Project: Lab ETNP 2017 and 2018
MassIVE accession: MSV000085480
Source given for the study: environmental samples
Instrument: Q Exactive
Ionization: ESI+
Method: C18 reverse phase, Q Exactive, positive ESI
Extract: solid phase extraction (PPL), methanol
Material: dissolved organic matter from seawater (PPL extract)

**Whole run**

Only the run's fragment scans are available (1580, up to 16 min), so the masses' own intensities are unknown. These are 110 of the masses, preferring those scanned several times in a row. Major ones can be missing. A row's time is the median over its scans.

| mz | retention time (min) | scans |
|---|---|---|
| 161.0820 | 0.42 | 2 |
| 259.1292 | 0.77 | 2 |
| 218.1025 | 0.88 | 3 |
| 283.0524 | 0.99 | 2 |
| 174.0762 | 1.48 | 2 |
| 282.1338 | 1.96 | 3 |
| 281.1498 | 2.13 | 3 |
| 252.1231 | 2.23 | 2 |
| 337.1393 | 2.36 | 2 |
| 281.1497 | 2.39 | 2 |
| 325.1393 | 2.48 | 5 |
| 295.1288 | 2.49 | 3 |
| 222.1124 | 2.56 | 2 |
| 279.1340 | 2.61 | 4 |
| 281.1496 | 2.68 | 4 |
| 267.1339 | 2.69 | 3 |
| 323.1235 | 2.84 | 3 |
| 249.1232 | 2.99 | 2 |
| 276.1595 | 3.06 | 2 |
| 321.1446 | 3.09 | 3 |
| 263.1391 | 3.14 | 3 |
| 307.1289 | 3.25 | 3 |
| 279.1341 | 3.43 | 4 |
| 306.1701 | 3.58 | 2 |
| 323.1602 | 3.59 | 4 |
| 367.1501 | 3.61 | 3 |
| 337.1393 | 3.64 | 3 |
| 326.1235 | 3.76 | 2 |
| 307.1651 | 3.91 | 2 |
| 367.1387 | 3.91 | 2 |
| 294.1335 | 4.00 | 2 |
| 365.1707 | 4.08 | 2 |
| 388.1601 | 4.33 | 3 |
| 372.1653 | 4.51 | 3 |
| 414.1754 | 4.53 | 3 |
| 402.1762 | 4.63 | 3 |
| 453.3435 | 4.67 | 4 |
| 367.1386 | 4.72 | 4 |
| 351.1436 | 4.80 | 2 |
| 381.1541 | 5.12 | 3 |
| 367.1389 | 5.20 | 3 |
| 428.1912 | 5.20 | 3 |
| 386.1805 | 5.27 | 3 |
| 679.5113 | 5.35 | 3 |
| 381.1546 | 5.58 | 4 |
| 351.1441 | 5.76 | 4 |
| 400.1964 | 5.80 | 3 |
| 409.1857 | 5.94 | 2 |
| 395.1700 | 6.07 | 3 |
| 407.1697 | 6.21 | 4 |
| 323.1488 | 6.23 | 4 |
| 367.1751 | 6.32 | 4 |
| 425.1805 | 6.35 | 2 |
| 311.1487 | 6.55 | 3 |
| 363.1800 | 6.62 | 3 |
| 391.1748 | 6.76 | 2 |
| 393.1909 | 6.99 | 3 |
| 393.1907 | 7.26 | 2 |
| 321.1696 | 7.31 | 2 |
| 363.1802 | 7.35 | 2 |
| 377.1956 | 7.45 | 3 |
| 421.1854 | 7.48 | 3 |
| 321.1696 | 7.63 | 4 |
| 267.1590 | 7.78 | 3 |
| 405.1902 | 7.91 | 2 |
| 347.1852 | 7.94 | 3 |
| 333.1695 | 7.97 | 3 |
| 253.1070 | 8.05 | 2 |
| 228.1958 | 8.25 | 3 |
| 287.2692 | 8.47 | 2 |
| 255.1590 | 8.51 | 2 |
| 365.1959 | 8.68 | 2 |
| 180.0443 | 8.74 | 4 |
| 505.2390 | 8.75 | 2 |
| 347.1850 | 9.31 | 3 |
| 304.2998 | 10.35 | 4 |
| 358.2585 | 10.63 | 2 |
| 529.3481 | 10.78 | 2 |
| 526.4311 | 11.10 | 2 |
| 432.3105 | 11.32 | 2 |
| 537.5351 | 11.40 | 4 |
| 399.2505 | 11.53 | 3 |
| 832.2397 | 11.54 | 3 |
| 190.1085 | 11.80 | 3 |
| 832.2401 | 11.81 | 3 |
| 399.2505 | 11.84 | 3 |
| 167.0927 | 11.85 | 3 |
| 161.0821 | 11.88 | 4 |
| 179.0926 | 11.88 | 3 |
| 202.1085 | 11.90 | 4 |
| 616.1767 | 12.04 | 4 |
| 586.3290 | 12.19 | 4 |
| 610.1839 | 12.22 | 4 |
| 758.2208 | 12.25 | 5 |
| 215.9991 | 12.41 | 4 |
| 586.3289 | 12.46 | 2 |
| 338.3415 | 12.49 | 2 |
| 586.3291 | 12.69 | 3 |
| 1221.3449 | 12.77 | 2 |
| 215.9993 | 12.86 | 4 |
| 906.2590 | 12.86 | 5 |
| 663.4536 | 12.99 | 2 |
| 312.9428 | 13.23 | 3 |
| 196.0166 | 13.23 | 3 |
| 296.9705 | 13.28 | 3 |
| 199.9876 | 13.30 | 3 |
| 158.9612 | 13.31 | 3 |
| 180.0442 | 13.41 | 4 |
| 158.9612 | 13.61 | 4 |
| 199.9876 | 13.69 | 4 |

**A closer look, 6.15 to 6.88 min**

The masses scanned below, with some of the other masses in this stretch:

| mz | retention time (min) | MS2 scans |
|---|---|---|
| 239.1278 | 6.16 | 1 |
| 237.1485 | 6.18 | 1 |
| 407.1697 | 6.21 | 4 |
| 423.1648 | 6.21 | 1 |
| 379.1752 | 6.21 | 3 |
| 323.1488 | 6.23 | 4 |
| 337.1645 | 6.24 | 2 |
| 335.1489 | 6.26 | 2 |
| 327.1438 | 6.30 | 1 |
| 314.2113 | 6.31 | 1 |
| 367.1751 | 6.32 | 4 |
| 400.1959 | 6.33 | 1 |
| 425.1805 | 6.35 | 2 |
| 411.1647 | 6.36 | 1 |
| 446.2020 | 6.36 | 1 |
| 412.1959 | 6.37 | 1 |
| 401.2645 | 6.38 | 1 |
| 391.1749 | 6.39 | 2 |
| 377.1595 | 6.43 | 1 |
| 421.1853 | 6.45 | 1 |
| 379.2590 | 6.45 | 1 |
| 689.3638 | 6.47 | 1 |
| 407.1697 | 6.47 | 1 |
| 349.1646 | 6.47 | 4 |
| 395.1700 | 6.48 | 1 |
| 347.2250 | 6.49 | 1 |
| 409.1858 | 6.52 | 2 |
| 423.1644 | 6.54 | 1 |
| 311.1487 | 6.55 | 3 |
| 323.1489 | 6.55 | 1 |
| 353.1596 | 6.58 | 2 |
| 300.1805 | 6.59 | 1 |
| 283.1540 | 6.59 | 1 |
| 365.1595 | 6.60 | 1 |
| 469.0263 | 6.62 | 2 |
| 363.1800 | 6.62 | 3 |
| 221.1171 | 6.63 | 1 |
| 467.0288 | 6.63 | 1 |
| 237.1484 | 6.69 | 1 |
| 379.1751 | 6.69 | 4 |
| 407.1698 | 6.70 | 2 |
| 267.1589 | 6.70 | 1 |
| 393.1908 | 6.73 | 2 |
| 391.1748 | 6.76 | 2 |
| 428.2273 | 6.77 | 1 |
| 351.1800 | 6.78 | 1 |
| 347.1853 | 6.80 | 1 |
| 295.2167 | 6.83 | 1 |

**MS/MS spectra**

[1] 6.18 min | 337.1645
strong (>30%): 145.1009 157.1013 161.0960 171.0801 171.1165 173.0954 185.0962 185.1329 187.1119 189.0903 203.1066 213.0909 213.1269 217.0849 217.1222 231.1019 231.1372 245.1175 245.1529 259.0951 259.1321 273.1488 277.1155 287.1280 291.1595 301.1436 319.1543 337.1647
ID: Likely formula C18H24O6 ([M+H]+, ion C18H25O6+).
Peak assignments: 145.1009: C11H13+ loss of C7H12O6; 157.1013: C12H13+ loss of C6H12O6; 161.0960: C11H13O+ loss of C7H12O5; 171.0801: C12H11O+ loss of C6H14O5; 171.1165: C13H15+ loss of C5H10O6; 173.0954: C12H13O+ loss of C6H12O5; 185.0962: C13H13O+ loss of C5H12O5; 185.1329: C14H17+ loss of C4H8O6; 187.1119: C13H15O+ loss of C5H10O5; 189.0903: C12H13O2+ loss of C6H12O4; 203.1066: C13H15O2+ loss of C5H10O4; 213.1269: C15H17O+ loss of C3H8O5; 217.1222: C14H17O2+ loss of C4H8O4; 231.1019: C14H15O3+ loss of C4H10O3; 231.1372: C15H19O2+ loss of C3H6O4; 245.1175: C15H17O3+ loss of C3H8O3; 245.1529: C16H21O2+ loss of C2H4O4; 259.1321: C16H19O3+ loss of C2H6O3; 273.1488: C17H21O3+ loss of CH2O2 + H2O; 287.1280: C17H19O4+; 291.1595: C17H23O4+ loss of CH2O2; 301.1436: C18H21O4+ loss of 2 H2O; 319.1543: C18H23O5+ loss of H2O; 337.1647: C18H25O6+ (precursor)

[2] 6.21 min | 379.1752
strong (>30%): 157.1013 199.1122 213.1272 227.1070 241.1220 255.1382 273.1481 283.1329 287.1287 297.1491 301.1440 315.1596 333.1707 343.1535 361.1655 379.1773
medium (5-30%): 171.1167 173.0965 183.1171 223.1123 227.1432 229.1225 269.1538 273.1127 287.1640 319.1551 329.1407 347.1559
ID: Likely formula C20H26O7 ([M+H]+, ion C20H27O7+).
Peak assignments: 157.1013: C12H13+; 171.1167: C13H15+; 173.0965: C12H13O+; 183.1171: C14H15+ loss of C6H12O7; 199.1122: C14H15O+ loss of C6H12O6; 213.1272: C15H17O+ loss of C5H10O6; 227.1070: C15H15O2+ loss of C5H12O5; 227.1432: C16H19O+ loss of C4H8O6; 229.1225: C15H17O2+ loss of C5H10O5; 241.1220: C16H17O2+ loss of C4H10O5; 255.1382: C17H19O2+ loss of C3H8O5; 269.1538: C18H21O2+ loss of C2H6O5; 273.1127: C16H17O4+ loss of C4H10O3; 273.1481: C17H21O3+ loss of C3H6O4; 283.1329: C18H19O3+; 287.1287: C17H19O4+ loss of C3H8O3; 287.1640: C18H23O3+ loss of C2H4O4; 297.1491: C19H21O3+; 301.1440: C18H21O4+ loss of C2H6O3; 315.1596: C19H23O4+ loss of CH2O2 + H2O; 343.1535: C20H23O5+ loss of 2 H2O; 361.1655: C20H25O6+ loss of H2O; 379.1773: C20H27O7+ (precursor)

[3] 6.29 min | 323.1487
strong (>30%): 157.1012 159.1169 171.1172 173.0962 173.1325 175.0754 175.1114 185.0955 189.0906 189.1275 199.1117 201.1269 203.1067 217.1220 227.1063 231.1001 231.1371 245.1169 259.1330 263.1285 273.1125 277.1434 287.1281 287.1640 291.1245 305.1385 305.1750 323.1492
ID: The ion is C17H23O6+.
Peak assignments: 157.1012: C12H13+ loss of C5H10O6; 159.1169: C12H15+ loss of C5H8O6; 171.1172: C13H15+ loss of C4H8O6; 173.0962: C12H13O+ loss of C5H10O5; 173.1325: C13H17+ loss of C4H6O6; 175.0754: C11H11O2+ loss of C6H12O4; 175.1114: C12H15O+ loss of C5H8O5; 185.0955: C13H13O+ loss of C4H10O5; 189.0906: C12H13O2+ loss of C5H10O4; 189.1275: C13H17O+ loss of C4H6O5; 199.1117: C14H15O+ loss of C3H8O5; 201.1269: C14H17O+ loss of C3H6O5; 203.1067: C13H15O2+ loss of C4H8O4; 217.1220: C14H17O2+ loss of C3H6O4; 227.1063: C15H15O2+; 231.1371: C15H19O2+ loss of C2H4O4; 245.1169: C15H17O3+ loss of C2H6O3; 259.1330: C16H19O3+ loss of CH2O2 + H2O; 263.1285: C15H19O4+ loss of C2H4O2; 273.1125: C16H17O4+; 277.1434: C16H21O4+ loss of CH2O2; 287.1281: C17H19O4+ loss of 2 H2O; 305.1385: C17H21O5+ loss of H2O; 323.1492: C17H23O6+ (precursor)

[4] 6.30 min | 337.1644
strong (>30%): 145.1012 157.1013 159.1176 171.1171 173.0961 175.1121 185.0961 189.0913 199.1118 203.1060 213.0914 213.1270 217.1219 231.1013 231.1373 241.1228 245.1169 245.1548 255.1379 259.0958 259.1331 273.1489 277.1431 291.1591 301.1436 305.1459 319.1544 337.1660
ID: The ion is C18H25O6+.
Peak assignments: 145.1012: C11H13+ loss of C7H12O6; 157.1013: C12H13+ loss of C6H12O6; 159.1176: C12H15+ loss of C6H10O6; 171.1171: C13H15+ loss of C5H10O6; 173.0961: C12H13O+ loss of C6H12O5; 175.1121: C12H15O+ loss of C6H10O5; 185.0961: C13H13O+ loss of C5H12O5; 189.0913: C12H13O2+ loss of C6H12O4; 199.1118: C14H15O+ loss of C4H10O5; 203.1060: C13H15O2+ loss of C5H10O4; 213.1270: C15H17O+ loss of C3H8O5; 217.1219: C14H17O2+ loss of C4H8O4; 231.1013: C14H15O3+ loss of C4H10O3; 231.1373: C15H19O2+ loss of C3H6O4; 241.1228: C16H17O2+; 245.1169: C15H17O3+ loss of C3H8O3; 255.1379: C17H19O2+; 259.0958: C15H15O4+; 259.1331: C16H19O3+ loss of C2H6O3; 273.1489: C17H21O3+ loss of CH2O2 + H2O; 277.1431: C16H21O4+ loss of C2H4O2; 291.1591: C17H23O4+ loss of CH2O2; 301.1436: C18H21O4+ loss of 2 H2O; 319.1544: C18H23O5+ loss of H2O; 337.1660: C18H25O6+ (precursor)

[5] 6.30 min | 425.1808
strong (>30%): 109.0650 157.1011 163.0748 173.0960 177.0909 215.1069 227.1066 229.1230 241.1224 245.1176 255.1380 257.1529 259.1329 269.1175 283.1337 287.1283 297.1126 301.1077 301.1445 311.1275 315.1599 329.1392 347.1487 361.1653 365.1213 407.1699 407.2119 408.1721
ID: Likely formula C21H28O9 ([M+H]+, ion C21H29O9+).
Peak assignments: 109.0650: C7H9O+; 157.1011: C12H13+; 163.0748: C10H11O2+; 173.0960: C12H13O+; 177.0909: C11H13O2+; 215.1069: C14H15O2+; 227.1066: C15H15O2+ loss of C6H14O7; 229.1230: C15H17O2+ loss of C6H12O7; 241.1224: C16H17O2+ loss of C5H12O7; 245.1176: C15H17O3+ loss of C6H12O6; 255.1380: C17H19O2+ loss of C4H10O7; 257.1529: C17H21O2+ loss of C4H8O7; 259.1329: C16H19O3+ loss of C5H10O6; 283.1337: C18H19O3+; 287.1283: C17H19O4+ loss of C4H10O5; 297.1126: C18H17O4+; 311.1275: C19H19O4+; 315.1599: C19H23O4+ loss of C2H6O5; 329.1392: C19H21O5+; 347.1487: C19H23O6+ loss of C2H6O3; 361.1653: C20H25O6+ loss of CH2O2 + H2O; 407.1699: C21H27O8+ loss of H2O

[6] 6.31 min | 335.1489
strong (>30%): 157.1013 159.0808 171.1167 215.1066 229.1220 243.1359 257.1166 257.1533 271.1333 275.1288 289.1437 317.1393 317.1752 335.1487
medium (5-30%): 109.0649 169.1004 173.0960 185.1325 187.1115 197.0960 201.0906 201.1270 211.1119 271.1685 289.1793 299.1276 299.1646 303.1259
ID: The ion is C18H23O6+.
Peak assignments: 109.0649: C7H9O+; 157.1013: C12H13+ loss of C6H10O6; 159.0808: C11H11O+ loss of C7H12O5; 169.1004: C13H13+ loss of C5H10O6; 171.1167: C13H15+ loss of C5H8O6; 173.0960: C12H13O+ loss of C6H10O5; 185.1325: C14H17+ loss of C4H6O6; 187.1115: C13H15O+ loss of C5H8O5; 197.0960: C14H13O+ loss of C4H10O5; 201.0906: C13H13O2+ loss of C5H10O4; 201.1270: C14H17O+ loss of C4H6O5; 211.1119: C15H15O+ loss of C3H8O5; 215.1066: C14H15O2+ loss of C4H8O4; 229.1220: C15H17O2+ loss of C3H6O4; 257.1166: C16H17O3+ loss of C2H6O3; 257.1533: C17H21O2+ loss of CH2O4; 271.1333: C17H19O3+ loss of CH2O2 + H2O; 275.1288: C16H19O4+ loss of C2H4O2; 289.1437: C17H21O4+ loss of CH2O2; 299.1276: C18H19O4+ loss of 2 H2O; 317.1393: C18H21O5+ loss of H2O; 335.1487: C18H23O6+ (precursor)

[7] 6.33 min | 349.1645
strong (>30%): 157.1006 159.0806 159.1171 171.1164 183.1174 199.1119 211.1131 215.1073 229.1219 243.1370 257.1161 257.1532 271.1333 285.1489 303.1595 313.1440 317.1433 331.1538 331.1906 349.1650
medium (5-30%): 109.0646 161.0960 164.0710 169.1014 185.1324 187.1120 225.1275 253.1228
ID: The ion is C19H25O6+.
Peak assignments: 109.0646: C7H9O+; 157.1006: C12H13+ loss of C7H12O6; 159.0806: C11H11O+ loss of C8H14O5; 159.1171: C12H15+ loss of C7H10O6; 161.0960: C11H13O+ loss of C8H12O5; 169.1014: C13H13+ loss of C6H12O6; 171.1164: C13H15+ loss of C6H10O6; 183.1174: C14H15+ loss of C5H10O6; 185.1324: C14H17+ loss of C5H8O6; 187.1120: C13H15O+ loss of C6H10O5; 199.1119: C14H15O+ loss of C5H10O5; 215.1073: C14H15O2+ loss of C5H10O4; 225.1275: C16H17O+ loss of C3H8O5; 229.1219: C15H17O2+ loss of C4H8O4; 253.1228: C17H17O2+; 257.1532: C17H21O2+ loss of C2H4O4; 271.1333: C17H19O3+ loss of C2H6O3; 285.1489: C18H21O3+ loss of CH2O2 + H2O; 303.1595: C18H23O4+ loss of CH2O2; 313.1440: C19H21O4+ loss of 2 H2O; 331.1538: C19H23O5+ loss of H2O; 349.1650: C19H25O6+ (precursor)

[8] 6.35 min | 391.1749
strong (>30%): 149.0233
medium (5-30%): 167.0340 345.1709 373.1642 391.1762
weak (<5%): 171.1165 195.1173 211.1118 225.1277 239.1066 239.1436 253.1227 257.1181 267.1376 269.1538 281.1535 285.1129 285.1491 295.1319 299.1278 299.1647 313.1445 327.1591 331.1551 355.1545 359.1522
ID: Likely formula C21H26O7 ([M+H]+, ion C21H27O7+).
Peak assignments: 149.0233: C8H5O3+; 167.0340: C8H7O4+; 225.1277: C16H17O+ loss of C5H10O6; 267.1376: C18H19O2+ loss of C3H8O5; 313.1445: C19H21O4+ loss of C2H6O3; 327.1591: C20H23O4+ loss of CH2O2 + H2O; 373.1642: C21H25O6+ loss of H2O; 391.1762: C21H27O7+ (precursor)

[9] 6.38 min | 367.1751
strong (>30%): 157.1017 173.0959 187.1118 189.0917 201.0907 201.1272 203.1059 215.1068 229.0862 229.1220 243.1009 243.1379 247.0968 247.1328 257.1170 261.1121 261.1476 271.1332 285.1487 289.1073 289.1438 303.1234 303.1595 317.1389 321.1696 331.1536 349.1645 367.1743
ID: Likely formula C19H26O7 ([M+H]+, ion C19H27O7+).
Peak assignments: 157.1017: C12H13+; 173.0959: C12H13O+ loss of C7H14O6; 187.1118: C13H15O+ loss of C6H12O6; 189.0917: C12H13O2+ loss of C7H14O5; 201.0907: C13H13O2+ loss of C6H14O5; 201.1272: C14H17O+ loss of C5H10O6; 203.1059: C13H15O2+ loss of C6H12O5; 215.1068: C14H15O2+ loss of C5H12O5; 229.1220: C15H17O2+ loss of C4H10O5; 243.1379: C16H19O2+ loss of C3H8O5; 247.0968: C14H15O4+ loss of C5H12O3; 247.1328: C15H19O3+ loss of C4H8O4; 257.1170: C16H17O3+; 261.1121: C15H17O4+ loss of C4H10O3; 261.1476: C16H21O3+ loss of C3H6O4; 271.1332: C17H19O3+; 285.1487: C18H21O3+; 289.1073: C16H17O5+; 289.1438: C17H21O4+ loss of C2H6O3; 303.1234: C17H19O5+; 303.1595: C18H23O4+ loss of CH2O2 + H2O; 317.1389: C18H21O5+; 321.1696: C18H25O5+ loss of CH2O2; 331.1536: C19H23O5+ loss of 2 H2O; 349.1645: C19H25O6+ loss of H2O; 367.1743: C19H27O7+ (precursor)

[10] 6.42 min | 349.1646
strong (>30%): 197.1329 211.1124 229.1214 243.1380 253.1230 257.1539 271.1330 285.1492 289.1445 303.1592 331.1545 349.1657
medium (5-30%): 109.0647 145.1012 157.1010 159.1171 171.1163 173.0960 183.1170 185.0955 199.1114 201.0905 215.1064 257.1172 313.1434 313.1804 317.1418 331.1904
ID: The ion is C19H25O6+.
Peak assignments: 109.0647: C7H9O+; 145.1012: C11H13+; 157.1010: C12H13+ loss of C7H12O6; 159.1171: C12H15+ loss of C7H10O6; 171.1163: C13H15+ loss of C6H10O6; 173.0960: C12H13O+ loss of C7H12O5; 183.1170: C14H15+ loss of C5H10O6; 185.0955: C13H13O+ loss of C6H12O5; 197.1329: C15H17+ loss of C4H8O6; 199.1114: C14H15O+ loss of C5H10O5; 201.0905: C13H13O2+ loss of C6H12O4; 211.1124: C15H15O+ loss of C4H10O5; 215.1064: C14H15O2+ loss of C5H10O4; 229.1214: C15H17O2+ loss of C4H8O4; 243.1380: C16H19O2+ loss of C3H6O4; 253.1230: C17H17O2+; 257.1172: C16H17O3+ loss of C3H8O3; 257.1539: C17H21O2+ loss of C2H4O4; 271.1330: C17H19O3+ loss of C2H6O3; 285.1492: C18H21O3+ loss of CH2O2 + H2O; 289.1445: C17H21O4+ loss of C2H4O2; 303.1592: C18H23O4+ loss of CH2O2; 313.1434: C19H21O4+ loss of 2 H2O; 331.1545: C19H23O5+ loss of H2O; 349.1657: C19H25O6+ (precursor)

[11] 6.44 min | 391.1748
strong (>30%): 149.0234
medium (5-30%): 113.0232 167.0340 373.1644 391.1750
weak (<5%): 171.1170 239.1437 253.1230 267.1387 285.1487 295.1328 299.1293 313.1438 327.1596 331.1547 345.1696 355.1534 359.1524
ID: The ion is C21H27O7+.
Peak assignments: 113.0232: C5H5O3+; 149.0234: C8H5O3+; 167.0340: C8H7O4+; 253.1230: C17H17O2+ loss of C4H10O5; 267.1387: C18H19O2+ loss of C3H8O5; 313.1438: C19H21O4+ loss of C2H6O3; 327.1596: C20H23O4+ loss of CH2O2 + H2O; 373.1644: C21H25O6+ loss of H2O; 391.1750: C21H27O7+ (precursor)

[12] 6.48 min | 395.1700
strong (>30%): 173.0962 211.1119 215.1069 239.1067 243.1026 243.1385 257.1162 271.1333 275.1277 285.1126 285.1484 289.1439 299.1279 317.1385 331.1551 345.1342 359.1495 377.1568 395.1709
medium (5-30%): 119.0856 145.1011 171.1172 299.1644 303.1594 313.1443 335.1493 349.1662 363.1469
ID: Likely formula C20H26O8 ([M+H]+, ion C20H27O8+).
Peak assignments: 119.0856: C9H11+; 145.1011: C11H13+; 171.1172: C13H15+; 173.0962: C12H13O+; 211.1119: C15H15O+ loss of C5H12O7; 215.1069: C14H15O2+ loss of C6H12O6; 243.1385: C16H19O2+ loss of C4H8O6; 271.1333: C17H19O3+ loss of C3H8O5; 275.1277: C16H19O4+ loss of C4H8O4; 285.1126: C17H17O4+; 285.1484: C18H21O3+ loss of C2H6O5; 289.1439: C17H21O4+ loss of C3H6O4; 299.1279: C18H19O4+; 299.1644: C19H23O3+ loss of CH4O5; 303.1594: C18H23O4+ loss of C2H4O4; 313.1443: C19H21O4+; 317.1385: C18H21O5+ loss of C2H6O3; 335.1493: C18H23O6+ loss of C2H4O2; 345.1342: C19H21O6+; 359.1495: C20H23O6+ loss of 2 H2O; 395.1709: C20H27O8+ (precursor)

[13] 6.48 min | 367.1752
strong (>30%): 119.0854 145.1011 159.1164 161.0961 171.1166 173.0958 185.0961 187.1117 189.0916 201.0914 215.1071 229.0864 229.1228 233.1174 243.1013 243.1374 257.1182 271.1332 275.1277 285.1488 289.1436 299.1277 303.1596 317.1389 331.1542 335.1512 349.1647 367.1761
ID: Likely formula C19H26O7 ([M+H]+, ion C19H27O7+).
Peak assignments: 119.0854: C9H11+; 145.1011: C11H13+; 159.1164: C12H15+; 161.0961: C11H13O+; 171.1166: C13H15+ loss of C6H12O7; 173.0958: C12H13O+ loss of C7H14O6; 185.0961: C13H13O+ loss of C6H14O6; 187.1117: C13H15O+ loss of C6H12O6; 189.0916: C12H13O2+ loss of C7H14O5; 201.0914: C13H13O2+ loss of C6H14O5; 215.1071: C14H15O2+ loss of C5H12O5; 229.1228: C15H17O2+ loss of C4H10O5; 233.1174: C14H17O3+ loss of C5H10O4; 243.1374: C16H19O2+ loss of C3H8O5; 257.1182: C16H17O3+; 271.1332: C17H19O3+; 275.1277: C16H19O4+ loss of C3H8O3; 285.1488: C18H21O3+; 289.1436: C17H21O4+ loss of C2H6O3; 299.1277: C18H19O4+; 303.1596: C18H23O4+ loss of CH2O2 + H2O; 317.1389: C18H21O5+; 331.1542: C19H23O5+ loss of 2 H2O; 349.1647: C19H25O6+ loss of H2O; 367.1761: C19H27O7+ (precursor)

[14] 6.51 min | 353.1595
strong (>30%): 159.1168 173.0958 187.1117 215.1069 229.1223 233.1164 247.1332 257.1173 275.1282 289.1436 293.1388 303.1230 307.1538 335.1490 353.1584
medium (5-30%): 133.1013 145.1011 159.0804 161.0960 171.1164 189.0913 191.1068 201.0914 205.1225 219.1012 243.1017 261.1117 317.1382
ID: Likely formula C18H24O7 ([M+H]+, ion C18H25O7+).
Peak assignments: 133.1013: C10H13+; 145.1011: C11H13+; 159.0804: C11H11O+ loss of C7H14O6; 159.1168: C12H15+ loss of C6H10O7; 161.0960: C11H13O+ loss of C7H12O6; 171.1164: C13H15+ loss of C5H10O7; 173.0958: C12H13O+ loss of C6H12O6; 187.1117: C13H15O+ loss of C5H10O6; 189.0913: C12H13O2+ loss of C6H12O5; 191.1068: C12H15O2+ loss of C6H10O5; 201.0914: C13H13O2+ loss of C5H12O5; 205.1225: C13H17O2+ loss of C5H8O5; 215.1069: C14H15O2+ loss of C4H10O5; 219.1012: C13H15O3+ loss of C5H10O4; 229.1223: C15H17O2+ loss of C3H8O5; 233.1164: C14H17O3+ loss of C4H8O4; 243.1017: C15H15O3+; 247.1332: C15H19O3+ loss of C3H6O4; 257.1173: C16H17O3+; 261.1117: C15H17O4+ loss of C3H8O3; 275.1282: C16H19O4+ loss of C2H6O3; 289.1436: C17H21O4+ loss of CH2O2 + H2O; 293.1388: C16H21O5+ loss of C2H4O2; 303.1230: C17H19O5+; 307.1538: C17H23O5+ loss of CH2O2; 317.1382: C18H21O5+ loss of 2 H2O; 335.1490: C18H23O6+ loss of H2O; 353.1584: C18H25O7+ (precursor)

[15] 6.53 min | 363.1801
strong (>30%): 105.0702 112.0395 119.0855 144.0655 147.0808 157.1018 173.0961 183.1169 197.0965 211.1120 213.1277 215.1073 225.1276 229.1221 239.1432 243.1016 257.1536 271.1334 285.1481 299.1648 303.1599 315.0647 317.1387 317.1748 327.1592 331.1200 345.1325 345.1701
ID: Likely formula C20H26O6 ([M+H]+, ion C20H27O6+).
Peak assignments: 105.0702: C8H9+; 119.0855: C9H11+; 147.0808: C10H11O+; 157.1018: C12H13+; 173.0961: C12H13O+ loss of C8H14O5; 183.1169: C14H15+ loss of C6H12O6; 197.0965: C14H13O+ loss of C6H14O5; 211.1120: C15H15O+ loss of C5H12O5; 213.1277: C15H17O+ loss of C5H10O5; 215.1073: C14H15O2+ loss of C6H12O4; 225.1276: C16H17O+ loss of C4H10O5; 229.1221: C15H17O2+ loss of C5H10O4; 239.1432: C17H19O+ loss of C3H8O5; 243.1016: C15H15O3+ loss of C5H12O3; 257.1536: C17H21O2+ loss of C3H6O4; 271.1334: C17H19O3+ loss of C3H8O3; 285.1481: C18H21O3+ loss of C2H6O3; 299.1648: C19H23O3+ loss of CH2O2 + H2O; 303.1599: C18H23O4+ loss of C2H4O2; 317.1387: C18H21O5+ loss of C2H6O; 317.1748: C19H25O4+ loss of CH2O2; 327.1592: C20H23O4+ loss of 2 H2O; 345.1701: C20H25O5+ loss of H2O

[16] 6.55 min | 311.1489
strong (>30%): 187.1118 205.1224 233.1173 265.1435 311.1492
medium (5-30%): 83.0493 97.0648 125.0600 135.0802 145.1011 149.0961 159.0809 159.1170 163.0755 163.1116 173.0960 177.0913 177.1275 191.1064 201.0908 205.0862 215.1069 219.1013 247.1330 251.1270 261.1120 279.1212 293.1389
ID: Likely formula C16H22O6 ([M+H]+, ion C16H23O6+).
Peak assignments: 83.0493: C5H7O+; 97.0648: C6H9O+; 125.0600: C7H9O2+ loss of C9H14O4; 135.0802: C9H11O+ loss of C7H12O5; 145.1011: C11H13+ loss of C5H10O6; 149.0961: C10H13O+ loss of C6H10O5; 159.0809: C11H11O+ loss of C5H12O5; 159.1170: C12H15+ loss of C4H8O6; 163.0755: C10H11O2+ loss of C6H12O4; 163.1116: C11H15O+ loss of C5H8O5; 173.0960: C12H13O+ loss of C4H10O5; 177.0913: C11H13O2+ loss of C5H10O4; 177.1275: C12H17O+ loss of C4H6O5; 187.1118: C13H15O+ loss of C3H8O5; 191.1064: C12H15O2+ loss of C4H8O4; 201.0908: C13H13O2+; 205.0862: C12H13O3+ loss of C4H10O3; 205.1224: C13H17O2+ loss of C3H6O4; 215.1069: C14H15O2+; 219.1013: C13H15O3+ loss of C3H8O3; 233.1173: C14H17O3+ loss of C2H6O3; 247.1330: C15H19O3+ loss of CH2O2 + H2O; 251.1270: C14H19O4+ loss of C2H4O2; 261.1120: C15H17O4+; 265.1435: C15H21O4+ loss of CH2O2; 293.1389: C16H21O5+ loss of H2O; 311.1492: C16H23O6+ (precursor)

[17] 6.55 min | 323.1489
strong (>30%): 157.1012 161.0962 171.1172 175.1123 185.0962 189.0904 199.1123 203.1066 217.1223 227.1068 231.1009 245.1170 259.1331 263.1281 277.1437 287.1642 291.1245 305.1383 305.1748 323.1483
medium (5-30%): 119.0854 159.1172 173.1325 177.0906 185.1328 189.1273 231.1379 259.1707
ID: Likely formula C17H22O6 ([M+H]+, ion C17H23O6+).
Peak assignments: 119.0854: C9H11+; 157.1012: C12H13+ loss of C5H10O6; 159.1172: C12H15+ loss of C5H8O6; 161.0962: C11H13O+ loss of C6H10O5; 171.1172: C13H15+ loss of C4H8O6; 173.1325: C13H17+ loss of C4H6O6; 175.1123: C12H15O+ loss of C5H8O5; 177.0906: C11H13O2+ loss of C6H10O4; 185.0962: C13H13O+ loss of C4H10O5; 185.1328: C14H17+ loss of C3H6O6; 189.0904: C12H13O2+ loss of C5H10O4; 189.1273: C13H17O+ loss of C4H6O5; 199.1123: C14H15O+ loss of C3H8O5; 203.1066: C13H15O2+ loss of C4H8O4; 217.1223: C14H17O2+ loss of C3H6O4; 227.1068: C15H15O2+; 231.1009: C14H15O3+ loss of C3H8O3; 231.1379: C15H19O2+ loss of C2H4O4; 245.1170: C15H17O3+ loss of C2H6O3; 259.1331: C16H19O3+ loss of CH2O2 + H2O; 263.1281: C15H19O4+ loss of C2H4O2; 277.1437: C16H21O4+ loss of CH2O2; 305.1383: C17H21O5+ loss of H2O; 323.1483: C17H23O6+ (precursor)

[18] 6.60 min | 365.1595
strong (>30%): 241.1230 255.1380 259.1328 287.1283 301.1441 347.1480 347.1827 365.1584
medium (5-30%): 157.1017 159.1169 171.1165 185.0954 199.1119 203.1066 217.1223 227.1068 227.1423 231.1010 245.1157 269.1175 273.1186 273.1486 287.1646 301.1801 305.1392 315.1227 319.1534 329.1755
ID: Likely formula C19H24O7 ([M+H]+, ion C19H25O7+).
Peak assignments: 157.1017: C12H13+; 159.1169: C12H15+; 171.1165: C13H15+ loss of C6H10O7; 185.0954: C13H13O+ loss of C6H12O6; 199.1119: C14H15O+ loss of C5H10O6; 203.1066: C13H15O2+ loss of C6H10O5; 217.1223: C14H17O2+ loss of C5H8O5; 227.1068: C15H15O2+ loss of C4H10O5; 227.1423: C16H19O+ loss of C3H6O6; 231.1010: C14H15O3+ loss of C5H10O4; 241.1230: C16H17O2+ loss of C3H8O5; 255.1380: C17H19O2+ loss of C2H6O5; 259.1328: C16H19O3+ loss of C3H6O4; 269.1175: C17H17O3+; 273.1486: C17H21O3+ loss of C2H4O4; 287.1283: C17H19O4+ loss of C2H6O3; 287.1646: C18H23O3+ loss of CH2O4; 301.1441: C18H21O4+ loss of CH2O2 + H2O; 305.1392: C17H21O5+ loss of C2H4O2; 315.1227: C18H19O5+; 319.1534: C18H23O5+ loss of CH2O2; 347.1480: C19H23O6+ loss of H2O; 365.1584: C19H25O7+ (precursor)

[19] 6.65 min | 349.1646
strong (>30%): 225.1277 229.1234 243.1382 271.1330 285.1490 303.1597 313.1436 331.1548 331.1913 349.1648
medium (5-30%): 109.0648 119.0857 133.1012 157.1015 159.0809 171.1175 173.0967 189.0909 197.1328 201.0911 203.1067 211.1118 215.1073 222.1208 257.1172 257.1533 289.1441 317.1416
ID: The ion is C19H25O6+.
Peak assignments: 109.0648: C7H9O+; 119.0857: C9H11+; 133.1012: C10H13+; 157.1015: C12H13+ loss of C7H12O6; 159.0809: C11H11O+ loss of C8H14O5; 171.1175: C13H15+ loss of C6H10O6; 173.0967: C12H13O+ loss of C7H12O5; 189.0909: C12H13O2+ loss of C7H12O4; 197.1328: C15H17+ loss of C4H8O6; 201.0911: C13H13O2+ loss of C6H12O4; 203.1067: C13H15O2+ loss of C6H10O4; 211.1118: C15H15O+ loss of C4H10O5; 215.1073: C14H15O2+ loss of C5H10O4; 225.1277: C16H17O+ loss of C3H8O5; 243.1382: C16H19O2+ loss of C3H6O4; 257.1172: C16H17O3+ loss of C3H8O3; 257.1533: C17H21O2+ loss of C2H4O4; 271.1330: C17H19O3+ loss of C2H6O3; 285.1490: C18H21O3+ loss of CH2O2 + H2O; 289.1441: C17H21O4+ loss of C2H4O2; 303.1597: C18H23O4+ loss of CH2O2; 313.1436: C19H21O4+ loss of 2 H2O; 331.1548: C19H23O5+ loss of H2O; 349.1648: C19H25O6+ (precursor)

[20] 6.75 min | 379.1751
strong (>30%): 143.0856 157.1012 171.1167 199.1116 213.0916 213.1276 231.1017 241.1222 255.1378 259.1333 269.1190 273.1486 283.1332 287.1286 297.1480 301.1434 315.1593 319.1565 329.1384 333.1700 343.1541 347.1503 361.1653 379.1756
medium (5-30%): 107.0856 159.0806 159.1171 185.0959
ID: Likely formula C20H26O7 ([M+H]+, ion C20H27O7+).
Peak assignments: 107.0856: C8H11+; 143.0856: C11H11+; 157.1012: C12H13+; 159.0806: C11H11O+; 159.1171: C12H15+; 171.1167: C13H15+; 185.0959: C13H13O+ loss of C7H14O6; 199.1116: C14H15O+ loss of C6H12O6; 213.0916: C14H13O2+ loss of C6H14O5; 213.1276: C15H17O+ loss of C5H10O6; 231.1017: C14H15O3+ loss of C6H12O4; 241.1222: C16H17O2+ loss of C4H10O5; 255.1378: C17H19O2+ loss of C3H8O5; 259.1333: C16H19O3+ loss of C4H8O4; 273.1486: C17H21O3+ loss of C3H6O4; 283.1332: C18H19O3+; 287.1286: C17H19O4+ loss of C3H8O3; 297.1480: C19H21O3+; 301.1434: C18H21O4+ loss of C2H6O3; 315.1593: C19H23O4+ loss of CH2O2 + H2O; 329.1384: C19H21O5+; 333.1700: C19H25O5+ loss of CH2O2; 343.1541: C20H23O5+ loss of 2 H2O; 361.1653: C20H25O6+ loss of H2O; 379.1756: C20H27O7+ (precursor)

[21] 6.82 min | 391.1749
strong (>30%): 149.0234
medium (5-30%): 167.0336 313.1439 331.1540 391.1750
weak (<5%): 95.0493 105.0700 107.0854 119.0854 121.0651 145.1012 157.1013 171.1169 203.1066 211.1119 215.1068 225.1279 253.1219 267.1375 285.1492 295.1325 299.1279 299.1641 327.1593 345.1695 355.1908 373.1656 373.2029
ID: Likely formula C21H26O7 ([M+H]+, ion C21H27O7+).
Peak assignments: 149.0234: C8H5O3+; 167.0336: C8H7O4+; 211.1119: C15H15O+ loss of C6H12O6; 295.1325: C19H19O3+; 299.1279: C18H19O4+ loss of C3H8O3; 313.1439: C19H21O4+ loss of C2H6O3; 327.1593: C20H23O4+ loss of CH2O2 + H2O; 331.1540: C19H23O5+ loss of C2H4O2; 345.1695: C20H25O5+ loss of CH2O2; 391.1750: C21H27O7+ (precursor)

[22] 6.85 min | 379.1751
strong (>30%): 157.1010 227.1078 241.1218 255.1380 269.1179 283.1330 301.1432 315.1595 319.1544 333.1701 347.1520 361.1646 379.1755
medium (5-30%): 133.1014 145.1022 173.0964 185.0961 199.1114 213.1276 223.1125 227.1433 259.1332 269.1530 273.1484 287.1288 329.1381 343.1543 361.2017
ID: Likely formula C20H26O7 ([M+H]+, ion C20H27O7+).
Peak assignments: 133.1014: C10H13+; 145.1022: C11H13+; 157.1010: C12H13+; 173.0964: C12H13O+; 185.0961: C13H13O+ loss of C7H14O6; 199.1114: C14H15O+ loss of C6H12O6; 213.1276: C15H17O+ loss of C5H10O6; 227.1433: C16H19O+ loss of C4H8O6; 241.1218: C16H17O2+ loss of C4H10O5; 255.1380: C17H19O2+ loss of C3H8O5; 259.1332: C16H19O3+ loss of C4H8O4; 269.1179: C17H17O3+; 269.1530: C18H21O2+ loss of C2H6O5; 273.1484: C17H21O3+ loss of C3H6O4; 283.1330: C18H19O3+; 287.1288: C17H19O4+ loss of C3H8O3; 301.1432: C18H21O4+ loss of C2H6O3; 315.1595: C19H23O4+ loss of CH2O2 + H2O; 319.1544: C18H23O5+ loss of C2H4O2; 329.1381: C19H21O5+; 333.1701: C19H25O5+ loss of CH2O2; 343.1543: C20H23O5+ loss of 2 H2O; 361.1646: C20H25O6+ loss of H2O; 379.1755: C20H27O7+ (precursor)

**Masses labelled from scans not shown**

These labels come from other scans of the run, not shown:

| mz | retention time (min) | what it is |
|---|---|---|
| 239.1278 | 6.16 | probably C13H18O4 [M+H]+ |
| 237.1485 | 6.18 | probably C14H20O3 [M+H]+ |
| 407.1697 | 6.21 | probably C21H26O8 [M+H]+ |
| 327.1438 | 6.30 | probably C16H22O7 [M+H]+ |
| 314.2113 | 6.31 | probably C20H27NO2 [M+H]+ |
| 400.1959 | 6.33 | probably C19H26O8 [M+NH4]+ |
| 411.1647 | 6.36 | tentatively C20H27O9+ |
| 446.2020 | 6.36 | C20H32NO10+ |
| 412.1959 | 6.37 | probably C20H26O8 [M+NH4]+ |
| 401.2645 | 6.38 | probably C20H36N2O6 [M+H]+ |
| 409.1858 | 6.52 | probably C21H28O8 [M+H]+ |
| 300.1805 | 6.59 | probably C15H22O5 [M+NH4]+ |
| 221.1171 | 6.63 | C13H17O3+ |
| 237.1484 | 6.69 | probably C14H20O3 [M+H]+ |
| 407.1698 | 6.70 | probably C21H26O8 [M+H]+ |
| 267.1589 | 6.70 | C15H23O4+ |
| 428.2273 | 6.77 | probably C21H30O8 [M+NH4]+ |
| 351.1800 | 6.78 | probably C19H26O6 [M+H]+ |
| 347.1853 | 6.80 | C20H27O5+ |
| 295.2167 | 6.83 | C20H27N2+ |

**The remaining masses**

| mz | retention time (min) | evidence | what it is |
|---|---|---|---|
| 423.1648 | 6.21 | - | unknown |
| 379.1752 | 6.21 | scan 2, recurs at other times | probably C20H26O7 [M+H]+ (perhaps background, or a peak's tail) |
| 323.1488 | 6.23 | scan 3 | C17H23O6+ |
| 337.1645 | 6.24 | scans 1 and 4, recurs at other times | probably C18H24O6 [M+H]+ (perhaps background, or a peak's tail) |
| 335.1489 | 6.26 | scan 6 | C18H23O6+ |
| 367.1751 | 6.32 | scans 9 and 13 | probably C19H26O7 [M+H]+ |
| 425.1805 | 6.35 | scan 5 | probably C21H28O9 [M+H]+ |
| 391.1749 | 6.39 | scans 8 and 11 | probably C21H26O7 [M+H]+ |
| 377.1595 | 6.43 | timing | probably [M+H-H2O]+ of the molecule that gives 395.1700 (C20H26O8) |
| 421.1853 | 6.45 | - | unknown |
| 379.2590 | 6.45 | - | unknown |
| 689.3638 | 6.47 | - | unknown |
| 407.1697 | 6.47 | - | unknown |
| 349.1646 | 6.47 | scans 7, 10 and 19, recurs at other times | C19H25O6+ (perhaps background, or a peak's tail) |
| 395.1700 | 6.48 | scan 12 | probably C20H26O8 [M+H]+ |
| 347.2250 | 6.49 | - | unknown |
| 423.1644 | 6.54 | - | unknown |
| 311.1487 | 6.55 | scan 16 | probably C16H22O6 [M+H]+ |
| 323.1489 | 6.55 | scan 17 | probably C17H22O6 [M+H]+ |
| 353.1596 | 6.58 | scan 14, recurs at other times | probably C18H24O7 [M+H]+ (perhaps background, or a peak's tail) |
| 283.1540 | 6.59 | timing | probably [M+H]+ of the molecule that gives 300.1805 (C15H22O5) |
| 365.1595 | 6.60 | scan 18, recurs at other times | probably C19H24O7 [M+H]+ (perhaps background, or a peak's tail) |
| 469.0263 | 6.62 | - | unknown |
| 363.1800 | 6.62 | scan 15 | probably C20H26O6 [M+H]+ |
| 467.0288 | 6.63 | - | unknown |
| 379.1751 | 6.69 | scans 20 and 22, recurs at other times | probably C20H26O7 [M+H]+ (perhaps background, or a peak's tail) |
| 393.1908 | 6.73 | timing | probably [M+H-H2O]+ of the molecule that gives 428.2273 (C21H30O8) |
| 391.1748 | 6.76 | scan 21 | probably C21H26O7 [M+H]+ |

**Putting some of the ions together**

- At 6.48 min, 2 masses probably come from one molecule, C20H26O8: 395.1700 [M+H]+ and 377.1595 [M+H-H2O]+.
- At 6.59 min, 2 masses probably come from one molecule, C15H22O5: 300.1805 [M+NH4]+ and 283.1540 [M+H]+.
- At 6.77 min, 2 masses probably come from one molecule, C21H30O8: 428.2273 [M+NH4]+ and 393.1908 [M+H-H2O]+.